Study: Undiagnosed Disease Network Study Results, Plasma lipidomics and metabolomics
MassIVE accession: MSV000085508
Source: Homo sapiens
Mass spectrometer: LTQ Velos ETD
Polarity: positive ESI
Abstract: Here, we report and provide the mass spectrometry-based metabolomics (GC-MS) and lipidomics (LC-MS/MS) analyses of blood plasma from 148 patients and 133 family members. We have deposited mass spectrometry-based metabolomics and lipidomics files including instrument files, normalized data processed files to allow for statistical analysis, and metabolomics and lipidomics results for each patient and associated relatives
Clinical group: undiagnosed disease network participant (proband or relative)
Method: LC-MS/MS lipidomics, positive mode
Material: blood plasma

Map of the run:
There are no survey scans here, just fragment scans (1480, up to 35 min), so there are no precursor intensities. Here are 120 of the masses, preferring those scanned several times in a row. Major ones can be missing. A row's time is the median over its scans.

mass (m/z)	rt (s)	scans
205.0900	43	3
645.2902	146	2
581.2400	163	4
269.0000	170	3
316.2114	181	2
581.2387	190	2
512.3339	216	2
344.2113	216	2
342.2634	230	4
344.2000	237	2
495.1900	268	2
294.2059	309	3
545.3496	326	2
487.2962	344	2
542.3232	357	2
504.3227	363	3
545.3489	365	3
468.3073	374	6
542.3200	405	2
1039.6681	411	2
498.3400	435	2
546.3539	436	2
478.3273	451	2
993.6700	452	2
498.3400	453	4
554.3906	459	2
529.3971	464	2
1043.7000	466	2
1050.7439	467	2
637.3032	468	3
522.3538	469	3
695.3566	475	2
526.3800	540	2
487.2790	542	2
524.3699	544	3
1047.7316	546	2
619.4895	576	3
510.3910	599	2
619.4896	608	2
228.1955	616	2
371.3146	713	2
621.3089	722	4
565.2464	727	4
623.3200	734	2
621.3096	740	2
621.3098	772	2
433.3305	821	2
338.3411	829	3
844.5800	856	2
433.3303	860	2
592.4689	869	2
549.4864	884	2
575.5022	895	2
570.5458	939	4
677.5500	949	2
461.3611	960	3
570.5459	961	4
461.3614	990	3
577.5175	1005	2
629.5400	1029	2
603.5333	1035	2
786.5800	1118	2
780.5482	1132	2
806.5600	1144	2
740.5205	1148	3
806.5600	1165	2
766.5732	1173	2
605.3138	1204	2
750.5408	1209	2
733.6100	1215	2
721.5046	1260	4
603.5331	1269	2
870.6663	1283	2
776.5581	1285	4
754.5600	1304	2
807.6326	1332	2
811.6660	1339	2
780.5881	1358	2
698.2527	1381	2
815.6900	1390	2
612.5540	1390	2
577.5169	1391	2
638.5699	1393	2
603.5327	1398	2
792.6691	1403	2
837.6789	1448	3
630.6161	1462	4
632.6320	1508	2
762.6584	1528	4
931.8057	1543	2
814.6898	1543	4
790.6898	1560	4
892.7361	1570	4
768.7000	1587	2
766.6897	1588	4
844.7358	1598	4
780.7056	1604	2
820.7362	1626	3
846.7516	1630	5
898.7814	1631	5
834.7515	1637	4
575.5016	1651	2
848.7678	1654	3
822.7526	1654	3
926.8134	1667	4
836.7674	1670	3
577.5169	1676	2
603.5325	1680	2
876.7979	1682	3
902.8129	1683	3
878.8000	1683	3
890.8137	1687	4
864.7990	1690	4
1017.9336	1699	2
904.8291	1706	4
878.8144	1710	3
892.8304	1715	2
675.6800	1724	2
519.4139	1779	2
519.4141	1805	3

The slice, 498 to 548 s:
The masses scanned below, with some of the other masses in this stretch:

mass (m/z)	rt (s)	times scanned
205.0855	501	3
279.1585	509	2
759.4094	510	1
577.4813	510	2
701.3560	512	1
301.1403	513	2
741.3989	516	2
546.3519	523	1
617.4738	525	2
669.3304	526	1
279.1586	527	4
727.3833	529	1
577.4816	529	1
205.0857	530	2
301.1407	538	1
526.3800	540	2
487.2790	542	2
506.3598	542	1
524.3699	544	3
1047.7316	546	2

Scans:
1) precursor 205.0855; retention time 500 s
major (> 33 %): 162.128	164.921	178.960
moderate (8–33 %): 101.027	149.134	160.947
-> Reads as inorganic or metal-containing ion. A better scan would help confirm this.

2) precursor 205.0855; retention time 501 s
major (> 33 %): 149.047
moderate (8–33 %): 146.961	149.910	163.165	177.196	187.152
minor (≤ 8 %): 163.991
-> Reads as siloxane background ion.

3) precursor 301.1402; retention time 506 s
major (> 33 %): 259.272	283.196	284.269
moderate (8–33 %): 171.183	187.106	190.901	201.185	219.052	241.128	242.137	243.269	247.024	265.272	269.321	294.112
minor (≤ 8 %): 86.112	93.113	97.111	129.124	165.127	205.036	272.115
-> Ion formula C16H22NaO4+; adduct and structure open. This ion alone may not settle the call. Much of the strong signal is not assigned to this ion.

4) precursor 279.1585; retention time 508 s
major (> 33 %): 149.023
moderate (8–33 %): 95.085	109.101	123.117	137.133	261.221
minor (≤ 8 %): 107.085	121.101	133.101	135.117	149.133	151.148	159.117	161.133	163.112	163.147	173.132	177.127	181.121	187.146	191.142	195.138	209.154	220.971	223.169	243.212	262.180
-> C16H23O4+; most likely C16H22O4 as [M+H]+. No structure assigned.
Peak formulas, by exact mass: 223.169 = C14H23O2+ (C2O2 lost); 209.154 = C13H21O2+ (C3H2O2 lost); 195.138 = C12H19O2+ (C4H4O2 lost); 173.132 = C13H17+; 151.148 = C11H19+; 149.133 = C11H17+; 149.023 = C8H5O3+; 137.133 = C10H17+; 135.117 = C10H15+; 123.117 = C9H15+; 121.101 = C9H13+; 109.101 = C8H13+; 95.085 = C7H11+

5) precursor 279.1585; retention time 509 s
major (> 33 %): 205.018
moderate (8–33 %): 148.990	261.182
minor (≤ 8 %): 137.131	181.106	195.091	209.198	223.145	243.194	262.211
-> Ion formula C16H23O4+; adduct and structure open. A better scan would help confirm this. Much of the strong signal is not assigned to this ion.

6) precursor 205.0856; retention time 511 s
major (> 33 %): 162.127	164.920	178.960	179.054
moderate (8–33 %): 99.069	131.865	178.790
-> Reads as inorganic or metal-containing ion. A better scan would help confirm this.

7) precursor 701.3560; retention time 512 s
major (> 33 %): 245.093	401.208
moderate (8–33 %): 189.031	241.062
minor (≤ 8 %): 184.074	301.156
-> Tentative composition C35H59O10P2+.
Peak formulas, by exact mass: 401.208 = C20H34O6P+; 245.093 = C11H18O4P+; 241.062 = C11H14O4P+; 189.031 = C7H10O4P+

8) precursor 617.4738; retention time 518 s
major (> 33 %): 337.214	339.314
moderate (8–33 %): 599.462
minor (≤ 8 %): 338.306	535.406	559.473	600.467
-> Tentative composition C36H66NaO6+. A better scan would help confirm this.
Peak formulas, by exact mass: 599.462 = C36H64NaO5+ (H2O lost); 559.473 = C36H63O4+

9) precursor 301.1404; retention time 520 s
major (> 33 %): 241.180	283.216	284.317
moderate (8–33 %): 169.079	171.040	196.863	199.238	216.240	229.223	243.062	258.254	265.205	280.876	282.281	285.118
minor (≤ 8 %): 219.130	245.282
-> Ion formula C16H22NaO4+; adduct and structure open. This ion alone may not settle the call. Much of the strong signal is not assigned to this ion.

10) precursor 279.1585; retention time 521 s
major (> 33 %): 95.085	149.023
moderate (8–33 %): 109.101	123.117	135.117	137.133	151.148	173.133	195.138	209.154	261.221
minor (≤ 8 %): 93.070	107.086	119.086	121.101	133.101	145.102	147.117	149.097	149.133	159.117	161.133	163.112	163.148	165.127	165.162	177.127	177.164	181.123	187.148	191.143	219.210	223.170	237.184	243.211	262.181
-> C16H23O4+; most likely C16H22O4 as [M+H]+. No structure assigned. A better scan would help confirm this.
Ranked candidates for C16H22O4 [M+H]+: Dibutyl phthalate, CCCCOC(=O)c1ccccc1C(=O)OCCCC (0.18); Diisobutyl phthalate, CC(C)COC(=O)c1ccccc1C(=O)OCC(C)C (0.10); MEHP, CCCCC(CC)COC(=O)c1ccccc1C(=O)O (0.05); Octyl hydrogen phthalate, CCCCCCCCOC(=O)c1ccccc1C(=O)O (0.04); other (0.63)
Peak formulas, by exact mass: 223.170 = C14H23O2+ (C2O2 lost); 209.154 = C13H21O2+ (C3H2O2 lost); 195.138 = C12H19O2+ (C4H4O2 lost); 191.143 = C13H19O+ (C3H4O3 lost); 181.123 = C11H17O2+ (C5H6O2 lost); 177.127 = C12H17O+; 173.133 = C13H17+; 163.148 = C12H19+; 159.117 = C12H15+; 151.148 = C11H19+; 149.133 = C11H17+; 149.023 = C8H5O3+; 137.133 = C10H17+; 135.117 = C10H15+; 123.117 = C9H15+; 121.101 = C9H13+; 109.101 = C8H13+; 107.086 = C8H11+; 95.085 = C7H11+

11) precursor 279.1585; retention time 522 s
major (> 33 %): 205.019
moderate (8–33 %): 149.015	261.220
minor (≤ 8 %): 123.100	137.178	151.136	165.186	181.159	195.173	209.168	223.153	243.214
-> Ion formula C16H23O4+; adduct and structure open. A better scan would help confirm this. Much of the strong signal is not assigned to this ion.

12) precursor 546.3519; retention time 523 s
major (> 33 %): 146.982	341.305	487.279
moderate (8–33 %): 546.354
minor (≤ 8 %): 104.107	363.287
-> Likely the lipid LPC 18:0 (C26H54NO7P, [M+Na]+).
Peak formulas, by exact mass: 546.354 = precursor; 487.279 = C23H45NaO7P+ (C3H9N lost); 341.305 = C21H41O3+; 146.982 = C2H5NaO4P+

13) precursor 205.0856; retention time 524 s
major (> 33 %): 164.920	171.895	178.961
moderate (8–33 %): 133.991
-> Reads as inorganic or metal-containing ion. A better scan would help confirm this.

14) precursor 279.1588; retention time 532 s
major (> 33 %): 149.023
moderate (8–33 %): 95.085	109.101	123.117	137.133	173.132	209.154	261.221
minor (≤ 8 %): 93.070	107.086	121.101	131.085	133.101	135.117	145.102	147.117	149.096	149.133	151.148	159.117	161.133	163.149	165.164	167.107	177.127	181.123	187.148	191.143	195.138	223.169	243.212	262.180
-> C16H23O4+; most likely C16H22O4 as [M+H]+. No structure assigned.
Peak formulas, by exact mass: 223.169 = C14H23O2+ (C2O2 lost); 209.154 = C13H21O2+ (C3H2O2 lost); 195.138 = C12H19O2+ (C4H4O2 lost); 181.123 = C11H17O2+ (C5H6O2 lost); 173.132 = C13H17+; 151.148 = C11H19+; 149.133 = C11H17+; 149.023 = C8H5O3+; 147.117 = C11H15+; 137.133 = C10H17+; 135.117 = C10H15+; 123.117 = C9H15+; 121.101 = C9H13+; 109.101 = C8H13+; 95.085 = C7H11+

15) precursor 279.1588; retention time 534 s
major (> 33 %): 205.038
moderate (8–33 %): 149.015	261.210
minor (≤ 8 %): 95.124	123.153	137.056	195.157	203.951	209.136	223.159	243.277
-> Ion formula C16H23O4+; adduct and structure open. A better scan would help confirm this. Much of the strong signal is not assigned to this ion.

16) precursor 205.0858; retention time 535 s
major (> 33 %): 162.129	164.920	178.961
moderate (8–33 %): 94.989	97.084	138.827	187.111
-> Reads as inorganic or metal-containing ion. A better scan would help confirm this.

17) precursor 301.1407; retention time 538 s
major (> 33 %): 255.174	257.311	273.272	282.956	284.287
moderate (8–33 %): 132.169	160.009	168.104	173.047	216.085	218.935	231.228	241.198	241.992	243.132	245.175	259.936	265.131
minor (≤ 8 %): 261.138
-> Tentative composition C16H22NaO4+. A better scan would help confirm this. Much of the strong signal is not assigned to this ion.

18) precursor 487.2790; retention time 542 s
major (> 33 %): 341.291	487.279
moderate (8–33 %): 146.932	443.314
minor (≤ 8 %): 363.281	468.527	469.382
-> Tentative composition C23H45NaO7P+. A better scan would help confirm this.

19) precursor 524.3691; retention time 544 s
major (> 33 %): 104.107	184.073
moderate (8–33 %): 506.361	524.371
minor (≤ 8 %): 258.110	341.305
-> lysophosphatidylcholine; LPC 18:0; C26H54NO7P; [M+H]+. The spectrum gives chain length, not branching or attachment site.
Peak formulas, by exact mass: 524.371 = precursor; 506.361 = C26H53NO6P+ (H2O lost); 184.073 = C5H15NO4P+; 104.107 = C5H14NO+

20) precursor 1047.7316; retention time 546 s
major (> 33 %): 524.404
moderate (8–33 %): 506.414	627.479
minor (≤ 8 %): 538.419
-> Elutes with scan 19, and together they fit one molecule, C26H54NO7P, as [M+H]+ there and [2M+H]+ here. That would make the ion C52H109N2O14P2+.

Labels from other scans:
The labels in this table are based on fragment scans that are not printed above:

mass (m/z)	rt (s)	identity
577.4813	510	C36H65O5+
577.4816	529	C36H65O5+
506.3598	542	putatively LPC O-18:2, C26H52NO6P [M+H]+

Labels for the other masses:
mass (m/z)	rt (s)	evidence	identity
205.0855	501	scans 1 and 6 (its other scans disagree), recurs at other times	probably an inorganic or metal-containing ion (perhaps background, or a peak's tail)
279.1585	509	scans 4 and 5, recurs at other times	probably C16H22O4 [M+H]+ (perhaps background, or a peak's tail)
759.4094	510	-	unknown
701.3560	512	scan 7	tentatively C35H59O10P2+
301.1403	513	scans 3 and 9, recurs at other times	probably C16H22NaO4+ (the spectrum may be mixed) (perhaps background, or a peak's tail)
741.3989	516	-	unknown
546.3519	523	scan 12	likely LPC 18:0, C26H54NO7P [M+Na]+
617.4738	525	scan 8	tentatively C36H66NaO6+
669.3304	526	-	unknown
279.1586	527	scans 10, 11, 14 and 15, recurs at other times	probably C16H22O4 [M+H]+ (perhaps background, or a peak's tail)
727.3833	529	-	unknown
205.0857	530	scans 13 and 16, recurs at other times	probably an inorganic or metal-containing ion (perhaps background, or a peak's tail)
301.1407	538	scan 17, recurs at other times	tentatively C16H22NaO4+ (the spectrum may be mixed) (perhaps background, or a peak's tail)
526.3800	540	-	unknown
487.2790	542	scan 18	tentatively C23H45NaO7P+
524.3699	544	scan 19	LPC 18:0, C26H54NO7P [M+H]+
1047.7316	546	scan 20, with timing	probably [2M+H]+ of the molecule that gives 524.3699 (LPC 18:0)

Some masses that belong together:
- At 544 s, 2 masses probably come from one molecule, LPC 18:0 (C26H54NO7P): 524.3699 [M+H]+ and 1047.7316 [2M+H]+.